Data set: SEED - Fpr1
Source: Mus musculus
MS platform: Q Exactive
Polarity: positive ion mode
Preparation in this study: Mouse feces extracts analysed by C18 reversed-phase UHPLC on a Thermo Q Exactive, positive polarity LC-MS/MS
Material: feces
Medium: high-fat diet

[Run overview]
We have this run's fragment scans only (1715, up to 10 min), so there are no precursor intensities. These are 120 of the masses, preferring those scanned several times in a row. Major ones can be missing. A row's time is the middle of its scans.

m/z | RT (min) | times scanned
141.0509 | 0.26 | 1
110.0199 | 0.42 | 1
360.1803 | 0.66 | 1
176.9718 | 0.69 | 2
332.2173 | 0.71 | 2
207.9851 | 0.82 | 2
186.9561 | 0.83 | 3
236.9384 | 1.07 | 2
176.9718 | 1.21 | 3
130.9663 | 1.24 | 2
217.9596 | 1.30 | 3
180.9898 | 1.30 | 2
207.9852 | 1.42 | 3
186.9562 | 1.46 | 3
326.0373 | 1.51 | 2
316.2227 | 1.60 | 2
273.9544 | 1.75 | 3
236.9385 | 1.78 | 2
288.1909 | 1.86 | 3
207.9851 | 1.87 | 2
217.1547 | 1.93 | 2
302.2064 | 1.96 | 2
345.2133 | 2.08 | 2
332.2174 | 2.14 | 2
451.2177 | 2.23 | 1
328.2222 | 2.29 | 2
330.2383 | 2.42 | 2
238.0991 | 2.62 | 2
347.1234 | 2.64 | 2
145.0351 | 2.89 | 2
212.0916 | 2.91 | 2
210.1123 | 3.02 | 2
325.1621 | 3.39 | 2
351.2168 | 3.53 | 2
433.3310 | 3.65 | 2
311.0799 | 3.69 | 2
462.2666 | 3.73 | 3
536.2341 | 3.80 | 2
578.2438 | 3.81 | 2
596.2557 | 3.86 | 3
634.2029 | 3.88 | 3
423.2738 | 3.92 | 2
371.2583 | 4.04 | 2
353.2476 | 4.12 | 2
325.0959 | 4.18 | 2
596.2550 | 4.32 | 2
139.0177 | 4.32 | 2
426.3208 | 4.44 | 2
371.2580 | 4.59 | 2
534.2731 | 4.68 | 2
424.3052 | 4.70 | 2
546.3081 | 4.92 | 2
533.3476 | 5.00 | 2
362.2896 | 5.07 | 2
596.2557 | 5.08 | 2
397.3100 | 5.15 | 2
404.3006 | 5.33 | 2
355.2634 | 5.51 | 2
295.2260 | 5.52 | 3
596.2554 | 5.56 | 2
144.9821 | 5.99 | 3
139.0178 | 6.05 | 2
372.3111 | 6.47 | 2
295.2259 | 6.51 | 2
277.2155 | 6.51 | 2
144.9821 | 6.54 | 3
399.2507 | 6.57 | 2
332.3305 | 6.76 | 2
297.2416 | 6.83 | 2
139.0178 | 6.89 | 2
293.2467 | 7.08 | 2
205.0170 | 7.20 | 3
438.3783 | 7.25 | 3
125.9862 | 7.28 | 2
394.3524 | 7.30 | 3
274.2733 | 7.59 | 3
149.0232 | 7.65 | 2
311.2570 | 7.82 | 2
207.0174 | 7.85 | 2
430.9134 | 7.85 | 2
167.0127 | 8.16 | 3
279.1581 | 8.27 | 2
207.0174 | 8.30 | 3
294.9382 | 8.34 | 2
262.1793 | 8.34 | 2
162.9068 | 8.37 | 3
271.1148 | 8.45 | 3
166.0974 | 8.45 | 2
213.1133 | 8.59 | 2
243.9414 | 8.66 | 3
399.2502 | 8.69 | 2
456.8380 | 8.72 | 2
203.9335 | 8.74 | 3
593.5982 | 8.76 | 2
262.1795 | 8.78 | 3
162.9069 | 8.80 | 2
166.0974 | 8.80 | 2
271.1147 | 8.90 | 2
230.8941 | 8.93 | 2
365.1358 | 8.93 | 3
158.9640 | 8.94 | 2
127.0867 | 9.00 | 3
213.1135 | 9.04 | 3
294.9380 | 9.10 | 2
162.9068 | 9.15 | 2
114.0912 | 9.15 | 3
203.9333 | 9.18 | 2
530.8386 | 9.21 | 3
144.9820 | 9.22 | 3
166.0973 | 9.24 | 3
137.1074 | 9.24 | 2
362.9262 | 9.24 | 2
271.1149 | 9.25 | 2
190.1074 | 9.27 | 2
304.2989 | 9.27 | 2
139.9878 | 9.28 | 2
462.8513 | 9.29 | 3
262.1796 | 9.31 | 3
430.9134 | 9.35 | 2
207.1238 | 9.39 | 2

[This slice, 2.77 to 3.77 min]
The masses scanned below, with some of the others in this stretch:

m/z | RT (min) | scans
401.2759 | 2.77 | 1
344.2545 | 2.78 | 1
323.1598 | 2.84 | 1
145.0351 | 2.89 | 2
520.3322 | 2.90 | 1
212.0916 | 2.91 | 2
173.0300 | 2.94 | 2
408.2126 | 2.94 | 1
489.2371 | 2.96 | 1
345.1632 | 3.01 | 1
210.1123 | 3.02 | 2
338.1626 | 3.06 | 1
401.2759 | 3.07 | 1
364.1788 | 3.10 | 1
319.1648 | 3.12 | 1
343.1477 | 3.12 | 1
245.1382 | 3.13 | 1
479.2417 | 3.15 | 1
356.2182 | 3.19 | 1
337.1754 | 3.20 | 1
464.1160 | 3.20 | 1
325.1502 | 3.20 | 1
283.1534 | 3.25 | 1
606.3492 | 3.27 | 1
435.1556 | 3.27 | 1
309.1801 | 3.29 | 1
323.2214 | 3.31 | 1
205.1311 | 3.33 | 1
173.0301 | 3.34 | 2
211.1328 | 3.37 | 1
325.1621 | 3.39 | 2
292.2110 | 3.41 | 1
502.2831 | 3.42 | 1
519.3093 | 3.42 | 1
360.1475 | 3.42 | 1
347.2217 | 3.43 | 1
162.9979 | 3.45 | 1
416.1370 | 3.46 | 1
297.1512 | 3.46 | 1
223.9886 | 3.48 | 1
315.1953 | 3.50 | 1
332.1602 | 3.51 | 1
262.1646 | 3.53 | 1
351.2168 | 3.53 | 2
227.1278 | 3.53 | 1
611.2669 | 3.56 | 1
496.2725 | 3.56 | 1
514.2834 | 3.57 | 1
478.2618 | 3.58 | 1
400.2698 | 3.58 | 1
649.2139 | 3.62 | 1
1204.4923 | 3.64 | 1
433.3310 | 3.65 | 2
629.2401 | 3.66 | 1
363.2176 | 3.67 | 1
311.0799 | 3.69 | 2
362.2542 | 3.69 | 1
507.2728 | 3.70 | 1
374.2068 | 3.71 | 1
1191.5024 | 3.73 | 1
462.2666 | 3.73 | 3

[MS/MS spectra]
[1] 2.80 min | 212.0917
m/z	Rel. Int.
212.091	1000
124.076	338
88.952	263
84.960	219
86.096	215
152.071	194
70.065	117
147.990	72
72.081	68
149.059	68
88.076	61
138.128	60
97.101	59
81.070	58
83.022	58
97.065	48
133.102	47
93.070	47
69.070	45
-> Best ion formula, uncertain: C10H14NO4+. Estimated probability 0.73.
Candidates for C10H13NO4 [M+H]+, with the chance of each:
  Farinomalein, CC(C)C1=CC(=O)N(CCC(=O)O)C1=O (13%)
  CC(=O)OC(C)C(O)C=Cc1cocn1 (in silico) (3%)
  something else (84%)
Fragment ions:
  212.091 precursor
  152.071 C8H10NO2+ (C2H4O2 lost)
  149.059 C9H9O2+ (CH5NO2 lost)
  124.076 C7H10NO+ (C3H4O3 lost)
  97.101 C7H13+
  97.065 C6H9O+
  93.070 C7H9+
  88.076 C4H10NO+
  81.070 C6H9+
  72.081 C4H10N+
  70.065 C4H8N+
  69.070 C5H9+

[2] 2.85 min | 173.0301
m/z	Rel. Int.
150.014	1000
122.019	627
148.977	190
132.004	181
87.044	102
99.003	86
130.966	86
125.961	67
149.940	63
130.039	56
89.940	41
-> Reads as inorganic or metal-containing ion. This scan alone may not settle the call. Estimated probability 0.78.

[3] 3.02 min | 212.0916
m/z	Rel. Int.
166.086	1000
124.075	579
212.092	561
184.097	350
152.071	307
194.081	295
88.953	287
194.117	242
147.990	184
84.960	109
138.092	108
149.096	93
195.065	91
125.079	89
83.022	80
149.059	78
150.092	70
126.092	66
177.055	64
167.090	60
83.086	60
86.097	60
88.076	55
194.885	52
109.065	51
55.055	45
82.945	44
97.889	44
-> Composition C10H14NO4+; not identified further. Estimated probability 0.99.
Fragment ions:
  212.092 precursor
  195.065 C10H11O4+ (NH3 lost)
  194.081 C10H12NO3+ (H2O lost)
  184.097 C9H14NO3+ (CO lost)
  177.055 C10H9O3+ (H2O + NH3 lost)
  166.086 C9H12NO2+ (CH2O2 lost)
  152.071 C8H10NO2+ (C2H4O2 lost)
  150.092 C9H12NO+ (CH2O3 lost)
  149.059 C9H9O2+ (CH5NO2 lost)
  138.092 C8H12NO+ (C2H2O3 lost)
  126.092 C7H12NO+ (C3H2O3 lost)
  124.075 C7H10NO+ (C3H4O3 lost)
  109.065 C7H9O+
  88.076 C4H10NO+
  83.086 C6H11+
  55.055 C4H7+

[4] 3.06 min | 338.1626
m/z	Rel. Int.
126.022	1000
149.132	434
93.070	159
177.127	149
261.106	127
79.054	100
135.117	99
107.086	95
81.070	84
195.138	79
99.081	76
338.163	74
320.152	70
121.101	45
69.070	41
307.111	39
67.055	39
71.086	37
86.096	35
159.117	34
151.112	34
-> Ion C14H28NO6S+, likely [M+H]+ of C14H27NO6S; structure open. Estimated probability 0.75.
Fragment ions:
  338.163 precursor
  320.152 C14H26NO5S+ (H2O lost)
  195.138 C12H19O2+
  177.127 C12H17O+
  149.132 C11H17+
  135.117 C10H15+
  126.022 C2H8NO3S+
  121.101 C9H13+
  107.086 C8H11+
  99.081 C6H11O+
  93.070 C7H9+
  81.070 C6H9+
  79.054 C6H7+
  69.070 C5H9+

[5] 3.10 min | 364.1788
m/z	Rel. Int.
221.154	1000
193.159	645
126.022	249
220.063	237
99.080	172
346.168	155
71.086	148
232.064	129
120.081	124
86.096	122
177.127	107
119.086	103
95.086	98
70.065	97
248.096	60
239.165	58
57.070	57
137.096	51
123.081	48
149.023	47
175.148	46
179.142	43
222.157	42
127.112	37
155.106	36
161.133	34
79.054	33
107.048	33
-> Ion C16H30NO6S+, likely [M+H]+ of C16H29NO6S; structure open. Estimated probability 0.91.
Candidates for C16H29NO6S [M+H]+, with the chance of each:
  CCCCCC(=O)CCC(=O)CCCCC(=O)NCCS(=O)(=O)O (in silico) (15%)
  CCCCCC(=O)CCCC(=O)CCCC(=O)NCCS(=O)(=O)O (in silico) (3%)
  something else (82%)
Fragment ions:
  346.168 C16H28NO5S+ (H2O lost)
  248.096 C10H18NO4S+
  239.165 C14H23O3+
  232.064 C9H14NO4S+
  221.154 C14H21O2+
  220.063 C8H14NO4S+
  193.159 C13H21O+
  177.127 C12H17O+
  175.148 C13H19+
  149.023 C8H5O3+
  137.096 C9H13O+
  126.022 C2H8NO3S+
  123.081 C8H11O+
  120.081 C8H10N+
  119.086 C9H11+
  99.080 C6H11O+
  95.086 C7H11+
  86.096 C5H12N+
  71.086 C5H11+
  70.065 C4H8N+
  57.070 C4H9+

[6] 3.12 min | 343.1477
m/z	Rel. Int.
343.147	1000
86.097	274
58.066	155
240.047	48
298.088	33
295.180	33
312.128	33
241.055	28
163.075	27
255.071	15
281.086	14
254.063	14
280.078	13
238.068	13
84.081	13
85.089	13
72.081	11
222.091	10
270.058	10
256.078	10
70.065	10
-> Ion C19H23N2O2S+, likely [M+H]+ of C19H22N2O2S; structure open. Estimated probability 0.92.
Candidates for C19H22N2O2S [M+H]+, with the chance of each:
  CC(=O)c1ccc2c(c1)N(CCCN(C)C)c1ccccc1S2=O (in silico) (18%)
  something else (82%)
Fragment ions:
  343.147 precursor
  312.128 C18H20N2OS+•
  295.180 C19H23N2O+ (OS lost)
  254.063 C15H12NOS+ (C4H11NO lost)
  241.055 C14H11NOS+•
  240.047 C14H10NOS+
  238.068 C15H12NS+
  163.075 C10H11O2+
  86.097 C5H12N+
  84.081 C5H10N+
  72.081 C4H10N+
  58.066 C3H8N+

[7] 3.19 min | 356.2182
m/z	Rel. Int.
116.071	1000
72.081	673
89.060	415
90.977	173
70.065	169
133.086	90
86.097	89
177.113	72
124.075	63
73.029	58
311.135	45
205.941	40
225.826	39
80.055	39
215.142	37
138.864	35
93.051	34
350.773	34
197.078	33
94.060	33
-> Ion C17H30N3O5+, likely [M+H]+ of C17H29N3O5; structure open. Estimated probability 0.95. Likely class: Carboxylic acids and derivatives.
Fragment ions:
  124.075 C7H10NO+
  116.071 C5H10NO2+
  86.097 C5H12N+
  73.029 C3H5O2+
  72.081 C4H10N+
  70.065 C4H8N+

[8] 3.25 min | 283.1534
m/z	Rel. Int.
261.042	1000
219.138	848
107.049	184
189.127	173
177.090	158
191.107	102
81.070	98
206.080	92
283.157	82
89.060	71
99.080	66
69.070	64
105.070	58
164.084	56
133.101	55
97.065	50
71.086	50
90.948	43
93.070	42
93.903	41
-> Best ion formula, uncertain: C15H23O5+. Estimated probability 0.71.
Candidates for C15H22O5 [M+H]+, with the chance of each:
  artemisinin, CC1CCC2C(C)C(=O)OC3OC4(C)CCC1C32OO4 (9%)
  3,4-dimethyl-5-carboxypropyl-2-furanpentanoic acid, Cc1c(CCCCC(=O)O)oc(CCCC(=O)O)c1C (3%)
  something else (88%)
Fragment ions:
  283.157 precursor
  219.138 C14H19O2+ (CH2O2 + H2O lost)
  191.107 C12H15O2+ (C3H8O3 lost)
  189.127 C13H17O+ (C2H6O4 lost)
  177.090 C11H13O2+
  133.101 C10H13+
  107.049 C7H7O+
  105.070 C8H9+
  99.080 C6H11O+
  97.065 C6H9O+
  93.070 C7H9+
  89.060 C4H9O2+
  81.070 C6H9+
  71.086 C5H11+
  69.070 C5H9+

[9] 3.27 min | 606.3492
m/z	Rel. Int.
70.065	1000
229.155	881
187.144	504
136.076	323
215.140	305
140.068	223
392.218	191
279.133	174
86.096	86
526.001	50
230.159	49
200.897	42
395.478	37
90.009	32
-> Ion C30H48N5O8+, likely [M+H]+ of C30H47N5O8; structure open. Estimated probability 0.96.
Fragment ions:
  392.218 C20H30N3O5+
  279.133 C14H19N2O4+
  229.155 C11H21N2O3+
  215.140 C10H19N2O3+
  187.144 C9H19N2O2+
  136.076 C8H10NO+
  86.096 C5H12N+
  70.065 C4H8N+

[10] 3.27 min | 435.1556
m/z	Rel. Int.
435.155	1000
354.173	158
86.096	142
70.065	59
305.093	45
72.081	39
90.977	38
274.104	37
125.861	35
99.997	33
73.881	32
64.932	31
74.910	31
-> Ion C19H28N2NaO6S+, likely [M+Na]+ of C19H28N2O6S; structure open. Another ion of the same compound would help confirm this. Estimated probability 0.90.
Fragment ions:
  435.155 precursor
  354.173 C18H28NO4S+ (CNNaO2 lost)
  305.093 C13H18N2NaO3S+
  274.104 C13H17NNaO4+
  86.096 C5H12N+
  72.081 C4H10N+
  70.065 C4H8N+

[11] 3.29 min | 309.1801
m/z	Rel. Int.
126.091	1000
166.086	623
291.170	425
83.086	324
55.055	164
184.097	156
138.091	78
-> Level 4: C16H24N2O4 | [M+H]+.
Fragment ions:
  291.170 C16H23N2O3+ (H2O lost)
  184.097 C9H14NO3+
  166.086 C9H12NO2+
  138.091 C8H12NO+
  126.091 C7H12NO+
  83.086 C6H11+
  55.055 C4H7+

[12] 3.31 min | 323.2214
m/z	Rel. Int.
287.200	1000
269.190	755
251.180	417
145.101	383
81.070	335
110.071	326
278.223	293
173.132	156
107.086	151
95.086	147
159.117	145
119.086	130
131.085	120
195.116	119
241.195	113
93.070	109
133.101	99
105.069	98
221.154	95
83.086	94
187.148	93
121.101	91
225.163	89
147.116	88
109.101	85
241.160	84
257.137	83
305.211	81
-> Composition C19H31O4+; not identified further. Estimated probability 1.00.
Fragment ions:
  305.211 C19H29O3+ (H2O lost)
  287.200 C19H27O2+ (2 H2O lost)
  269.190 C19H25O+ (3 H2O lost)
  251.180 C19H23+
  241.195 C18H25+
  241.160 C17H21O+
  225.163 C17H21+
  221.154 C14H21O2+
  187.148 C14H19+
  173.132 C13H17+
  159.117 C12H15+
  147.116 C11H15+
  145.101 C11H13+
  133.101 C10H13+
  131.085 C10H11+
  121.101 C9H13+
  119.086 C9H11+
  109.101 C8H13+
  107.086 C8H11+
  105.069 C8H9+
  95.086 C7H11+
  93.070 C7H9+
  83.086 C6H11+
  81.070 C6H9+

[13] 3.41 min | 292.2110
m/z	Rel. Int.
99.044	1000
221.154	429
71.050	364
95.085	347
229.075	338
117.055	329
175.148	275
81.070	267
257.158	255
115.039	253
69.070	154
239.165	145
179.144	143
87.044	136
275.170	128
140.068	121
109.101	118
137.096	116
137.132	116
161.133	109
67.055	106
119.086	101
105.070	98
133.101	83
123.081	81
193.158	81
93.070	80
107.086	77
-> Best ion formula, uncertain: C14H30NO5+. Estimated probability 0.56.
Fragment ions:
  239.165 C14H23O3+ (2 H2O + NH3 lost)
  221.154 C14H21O2+
  193.158 C13H21O+
  179.144 C12H19O+
  175.148 C13H19+
  161.133 C12H17+
  137.132 C10H17+
  137.096 C9H13O+
  133.101 C10H13+
  123.081 C8H11O+
  119.086 C9H11+
  117.055 C5H9O3+
  115.039 C5H7O3+
  109.101 C8H13+
  107.086 C8H11+
  105.070 C8H9+
  99.044 C5H7O2+
  95.085 C7H11+
  93.070 C7H9+
  87.044 C4H7O2+
  81.070 C6H9+
  71.050 C4H7O+
  69.070 C5H9+
  67.055 C5H7+

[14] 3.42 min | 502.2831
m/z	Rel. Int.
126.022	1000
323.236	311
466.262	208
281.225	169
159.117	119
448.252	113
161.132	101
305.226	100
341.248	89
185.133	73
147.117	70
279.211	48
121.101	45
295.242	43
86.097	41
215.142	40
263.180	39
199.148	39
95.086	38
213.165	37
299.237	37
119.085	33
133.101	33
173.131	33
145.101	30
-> Ion C25H44NO7S+, likely [M+H]+ of C25H43NO7S; structure open. Estimated probability 0.96.
Candidates for C25H43NO7S [M+H]+, with the chance of each:
  CC(CC(=O)NCCS(=O)(=O)O)C1CCC2C3C(O)C(O)C4CC(O)CCC4(C)C3CCC12C (in silico) (13%)
  CC(CC(=O)NCCS(=O)(=O)O)C1CCC2C3C(O)CC4CC(O)CCC4(C)C3CC(O)C12C (6%)
  CC12CCC(O)CC1CC(O)C1C2CCC2(C)C(C(CO)CC(=O)NCCS(=O)(=O)O)CCC12 (in silico) (3%)
  something else (78%)
Fragment ions:
  466.262 C25H40NO5S+ (2 H2O lost)
  448.252 C25H38NO4S+ (3 H2O lost)
  341.248 C23H33O2+
  323.236 C23H31O+
  305.226 C23H29+
  295.242 C22H31+
  185.133 C14H17+
  161.132 C12H17+
  159.117 C12H15+
  147.117 C11H15+
  126.022 C2H8NO3S+
  121.101 C9H13+
  86.097 C5H12N+

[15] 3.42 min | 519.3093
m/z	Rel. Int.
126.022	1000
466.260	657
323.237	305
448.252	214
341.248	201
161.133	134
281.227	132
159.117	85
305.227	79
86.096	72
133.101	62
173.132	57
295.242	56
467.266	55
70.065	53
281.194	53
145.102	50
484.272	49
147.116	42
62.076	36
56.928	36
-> Comes out with scan 14, and together they fit one molecule, C25H43NO7S, as [M+H]+ there and [M+NH4]+ here. So this ion is probably C25H47N2O7S+.
Candidates for C25H43NO7S [M+NH4]+, with the chance of each:
  CC(CC(=O)NCCS(=O)(=O)O)C1CCC2C3C(O)C(O)C4CC(O)CCC4(C)C3CCC12C (in silico) (10%)
  CC(CC(=O)NCCS(=O)(=O)O)C1CCC2C3C(O)CC4CC(O)CCC4(C)C3CC(O)C12C (8%)
  something else (82%)
Fragment ions:
  484.272 C25H42NO6S+ (H2O + NH3 lost)
  448.252 C25H38NO4S+
  341.248 C23H33O2+
  295.242 C22H31+
  281.227 C21H29+
  173.132 C13H17+
  161.133 C12H17+
  159.117 C12H15+
  147.116 C11H15+
  145.102 C11H13+
  133.101 C10H13+
  126.022 C2H8NO3S+
  86.096 C5H12N+
  70.065 C4H8N+

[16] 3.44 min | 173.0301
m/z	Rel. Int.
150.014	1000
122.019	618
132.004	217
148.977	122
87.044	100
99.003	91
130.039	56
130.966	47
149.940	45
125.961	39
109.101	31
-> Reads as inorganic or metal-containing ion. This scan alone may not settle the call. Estimated probability 0.78.

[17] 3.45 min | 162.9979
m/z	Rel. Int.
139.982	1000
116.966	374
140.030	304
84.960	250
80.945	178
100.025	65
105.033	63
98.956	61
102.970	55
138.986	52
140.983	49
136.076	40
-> Reads as inorganic or metal-containing ion. Estimated probability 0.80.

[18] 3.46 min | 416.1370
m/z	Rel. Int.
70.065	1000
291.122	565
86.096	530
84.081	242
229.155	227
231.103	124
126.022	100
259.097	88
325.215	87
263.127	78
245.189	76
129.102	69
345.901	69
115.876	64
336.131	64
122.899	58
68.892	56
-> Ion C18H26NO8S+, likely [M+H]+ of C18H25NO8S; structure open. This scan alone may not settle the call. Estimated probability 0.73.
Candidates for C18H25NO8S [M+H]+, with the chance of each:
  COC1=C(OC)C(=O)C(CC=C(C)CCC(=O)NCCS(=O)(=O)O)=C(C)C1=O (in silico) (15%)
  something else (85%)
Fragment ions:
  291.122 C16H19O5+
  263.127 C15H19O4+
  259.097 C15H15O4+
  126.022 C2H8NO3S+
  86.096 C5H12N+
  84.081 C5H10N+
  70.065 C4H8N+

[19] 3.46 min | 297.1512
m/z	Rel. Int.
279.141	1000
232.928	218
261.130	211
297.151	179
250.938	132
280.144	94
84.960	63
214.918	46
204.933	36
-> Losses from the precursor: H2O to 279.141, 2 H2O to 261.130. Formula candidates: C16H25O3S+, score 0.58. If right, neutral C16H24O3S, [M+H]+. Assuming C16H25O3S+: fragments: 279.141 C16H23O2S+, 261.130 C16H21OS+. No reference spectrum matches.

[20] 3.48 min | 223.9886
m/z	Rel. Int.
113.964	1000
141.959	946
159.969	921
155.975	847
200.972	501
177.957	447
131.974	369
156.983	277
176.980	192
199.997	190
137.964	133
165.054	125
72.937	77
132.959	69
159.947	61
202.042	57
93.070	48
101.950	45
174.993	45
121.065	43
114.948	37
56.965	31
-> Reads as inorganic or metal-containing ion. Estimated probability 0.80.

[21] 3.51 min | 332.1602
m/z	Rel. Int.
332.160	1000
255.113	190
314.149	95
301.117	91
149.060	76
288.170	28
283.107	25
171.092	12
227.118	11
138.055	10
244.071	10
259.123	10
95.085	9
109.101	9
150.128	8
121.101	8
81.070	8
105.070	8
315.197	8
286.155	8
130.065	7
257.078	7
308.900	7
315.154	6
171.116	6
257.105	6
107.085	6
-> Ion C17H22N3O4+, likely [M+H]+ of C17H21N3O4; structure open. Estimated probability 0.79.
Fragment ions:
  332.160 precursor
  301.117 C16H17N2O4+ (CH5N lost)
  288.170 C16H22N3O2+ (CO2 lost)
  283.107 C16H15N2O3+
  255.113 C15H15N2O2+ (C2H7NO2 lost)
  244.071 C12H10N3O3+ (C5H12O lost)
  227.118 C14H15N2O+
  171.092 C11H11N2+
  150.128 C10H16N+
  149.060 C9H9O2+
  138.055 C7H8NO2+
  121.101 C9H13+
  109.101 C8H13+
  95.085 C7H11+
  81.070 C6H9+

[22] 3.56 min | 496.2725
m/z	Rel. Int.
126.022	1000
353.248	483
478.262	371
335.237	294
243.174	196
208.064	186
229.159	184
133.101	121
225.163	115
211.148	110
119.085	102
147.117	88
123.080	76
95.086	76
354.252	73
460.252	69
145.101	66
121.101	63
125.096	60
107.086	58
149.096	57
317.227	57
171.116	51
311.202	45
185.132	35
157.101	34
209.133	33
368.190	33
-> Composition C26H42NO6S+; not identified further. Estimated probability 1.00.
Fragment ions:
  478.262 C26H40NO5S+ (H2O lost)
  460.252 C26H38NO4S+ (2 H2O lost)
  353.248 C24H33O2+
  335.237 C24H31O+
  317.227 C24H29+
  243.174 C17H23O+
  229.159 C16H21O+
  225.163 C17H21+
  211.148 C16H19+
  208.064 C7H14NO4S+
  171.116 C13H15+
  149.096 C10H13O+
  147.117 C11H15+
  145.101 C11H13+
  133.101 C10H13+
  126.022 C2H8NO3S+
  125.096 C8H13O+
  123.080 C8H11O+
  121.101 C9H13+
  119.085 C9H11+
  107.086 C8H11+
  95.086 C7H11+

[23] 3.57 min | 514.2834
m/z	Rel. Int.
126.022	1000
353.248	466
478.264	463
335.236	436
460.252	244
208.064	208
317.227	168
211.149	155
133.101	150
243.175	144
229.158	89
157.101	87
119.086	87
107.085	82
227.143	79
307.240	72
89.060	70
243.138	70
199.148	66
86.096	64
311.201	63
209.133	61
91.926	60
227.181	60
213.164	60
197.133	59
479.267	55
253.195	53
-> [M+H]+ of C26H43NO7S; probably CC(CCC(=O)NCCS(=O)(=O)O)C1CCC2C3C(O)CC4CC(=O)CCC4(C)C3CC(O)C12C or a near isomer. Estimated probability 0.71. Likely class: Steroids and steroid derivatives.
Fragment ions:
  478.264 C26H40NO5S+ (2 H2O lost)
  460.252 C26H38NO4S+ (3 H2O lost)
  353.248 C24H33O2+
  335.236 C24H31O+
  317.227 C24H29+
  253.195 C19H25+
  243.175 C17H23O+
  243.138 C16H19O2+
  229.158 C16H21O+
  227.143 C16H19O+
  213.164 C16H21+
  211.149 C16H19+
  209.133 C16H17+
  208.064 C7H14NO4S+
  199.148 C15H19+
  197.133 C15H17+
  157.101 C12H13+
  133.101 C10H13+
  126.022 C2H8NO3S+
  119.086 C9H11+
  107.085 C8H11+
  86.096 C5H12N+

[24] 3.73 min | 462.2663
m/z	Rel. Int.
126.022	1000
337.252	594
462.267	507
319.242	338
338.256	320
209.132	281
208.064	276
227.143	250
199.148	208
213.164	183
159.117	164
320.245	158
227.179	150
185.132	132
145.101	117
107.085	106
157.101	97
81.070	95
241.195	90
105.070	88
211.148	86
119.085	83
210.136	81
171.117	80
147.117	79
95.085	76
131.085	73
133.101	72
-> Best ion formula, uncertain: C26H40NO4S+. May be an in-source fragment. Estimated probability 0.64.
Fragment ions:
  462.267 precursor
  337.252 C24H33O+
  319.242 C24H31+
  241.195 C18H25+
  227.179 C17H23+
  227.143 C16H19O+
  213.164 C16H21+
  211.148 C16H19+
  209.132 C16H17+
  208.064 C7H14NO4S+
  199.148 C15H19+
  185.132 C14H17+
  171.117 C13H15+
  159.117 C12H15+
  157.101 C12H13+
  147.117 C11H15+
  145.101 C11H13+
  133.101 C10H13+
  131.085 C10H11+
  126.022 C2H8NO3S+
  119.085 C9H11+
  107.085 C8H11+
  105.070 C8H9+
  95.085 C7H11+
  81.070 C6H9+

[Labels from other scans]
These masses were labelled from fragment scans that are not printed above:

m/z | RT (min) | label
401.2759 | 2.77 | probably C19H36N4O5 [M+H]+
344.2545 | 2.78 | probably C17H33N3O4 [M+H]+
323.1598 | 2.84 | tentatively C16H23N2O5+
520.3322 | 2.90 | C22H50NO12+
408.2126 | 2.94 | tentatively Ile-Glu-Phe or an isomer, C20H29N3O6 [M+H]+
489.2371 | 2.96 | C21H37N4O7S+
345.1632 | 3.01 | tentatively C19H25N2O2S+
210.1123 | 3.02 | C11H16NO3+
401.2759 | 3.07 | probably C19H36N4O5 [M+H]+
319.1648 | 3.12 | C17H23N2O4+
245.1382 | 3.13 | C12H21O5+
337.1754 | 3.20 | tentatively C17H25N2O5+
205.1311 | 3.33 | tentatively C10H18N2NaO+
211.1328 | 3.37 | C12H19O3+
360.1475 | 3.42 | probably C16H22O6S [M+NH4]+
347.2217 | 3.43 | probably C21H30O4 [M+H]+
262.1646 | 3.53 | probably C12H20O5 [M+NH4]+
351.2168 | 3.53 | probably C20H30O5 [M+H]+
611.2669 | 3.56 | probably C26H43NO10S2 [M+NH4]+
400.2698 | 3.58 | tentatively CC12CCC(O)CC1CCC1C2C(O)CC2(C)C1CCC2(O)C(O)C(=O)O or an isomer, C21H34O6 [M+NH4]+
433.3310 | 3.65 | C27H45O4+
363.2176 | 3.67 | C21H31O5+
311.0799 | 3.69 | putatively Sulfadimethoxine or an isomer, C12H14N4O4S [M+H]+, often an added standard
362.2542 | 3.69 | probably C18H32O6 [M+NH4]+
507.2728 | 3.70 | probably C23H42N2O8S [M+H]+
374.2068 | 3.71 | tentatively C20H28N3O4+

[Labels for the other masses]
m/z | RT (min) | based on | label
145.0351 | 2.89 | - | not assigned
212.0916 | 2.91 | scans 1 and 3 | tentatively C10H14NO4+
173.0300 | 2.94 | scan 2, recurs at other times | probably an inorganic or metal-containing ion (perhaps background, or a peak's tail)
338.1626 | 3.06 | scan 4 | probably C14H27NO6S [M+H]+
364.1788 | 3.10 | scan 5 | probably C16H29NO6S [M+H]+
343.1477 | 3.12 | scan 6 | probably C19H22N2O2S [M+H]+
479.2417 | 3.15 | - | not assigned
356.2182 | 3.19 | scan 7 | probably C17H29N3O5 [M+H]+
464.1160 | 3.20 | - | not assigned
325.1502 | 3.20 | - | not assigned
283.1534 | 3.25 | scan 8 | tentatively C15H23O5+
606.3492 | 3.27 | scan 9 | probably C30H47N5O8 [M+H]+
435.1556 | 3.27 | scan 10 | probably C19H28N2O6S [M+Na]+
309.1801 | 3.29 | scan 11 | probably C16H24N2O4 [M+H]+
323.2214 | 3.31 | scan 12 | C19H31O4+
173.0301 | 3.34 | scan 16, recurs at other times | probably an inorganic or metal-containing ion (perhaps background, or a peak's tail)
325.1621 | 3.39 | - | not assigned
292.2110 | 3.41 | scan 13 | tentatively C14H30NO5+
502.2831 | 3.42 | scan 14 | probably C25H43NO7S [M+H]+
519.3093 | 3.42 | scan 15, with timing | probably [M+NH4]+ of the molecule that gives 502.2831 (C25H43NO7S)
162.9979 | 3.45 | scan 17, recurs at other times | probably an inorganic or metal-containing ion (perhaps background, or a peak's tail)
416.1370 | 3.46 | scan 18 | probably C18H25NO8S [M+H]+
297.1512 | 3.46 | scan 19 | not assigned
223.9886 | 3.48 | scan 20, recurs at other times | probably an inorganic or metal-containing ion (perhaps background, or a peak's tail)
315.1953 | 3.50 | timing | probably [M+H-2H2O]+ of the molecule that gives 351.2168 (C20H30O5)
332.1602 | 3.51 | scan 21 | probably C17H21N3O4 [M+H]+
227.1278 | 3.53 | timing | probably [M+H-H2O]+ of the molecule that gives 262.1646 (C12H20O5)
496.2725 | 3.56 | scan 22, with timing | probably [M+H-H2O]+ of the molecule that gives 514.2834 (C26H43NO7S)
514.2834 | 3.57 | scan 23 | likely CC(CCC(=O)NCCS(=O)(=O)O)C1CCC2C3C(O)CC4CC(=O)CCC4(C)C3CC(O)C12C or an isomer, C26H43NO7S [M+H]+
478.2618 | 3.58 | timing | probably [M+H-2H2O]+ of the molecule that gives 514.2834 (C26H43NO7S)
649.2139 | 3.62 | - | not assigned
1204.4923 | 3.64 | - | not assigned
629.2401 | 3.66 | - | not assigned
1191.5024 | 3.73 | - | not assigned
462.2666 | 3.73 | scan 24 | tentatively C26H40NO4S+

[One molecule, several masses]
- At 3.42 min, 2 masses probably come from one molecule, C25H43NO7S: 502.2831 [M+H]+ and 519.3093 [M+NH4]+.
- At 3.53 min, 2 masses probably come from one molecule, C12H20O5: 262.1646 [M+NH4]+ and 227.1278 [M+H-H2O]+.
- At 3.53 min, 2 masses probably come from one molecule, C20H30O5: 351.2168 [M+H]+ and 315.1953 [M+H-2H2O]+.
- At 3.57 min, 3 masses probably come from one molecule, likely CC(CCC(=O)NCCS(=O)(=O)O)C1CCC2C3C(O)CC4CC(=O)CCC4(C)C3CC(O)C12C or an isomer (C26H43NO7S): 514.2834 [M+H]+, 496.2725 [M+H-H2O]+ and 478.2618 [M+H-2H2O]+.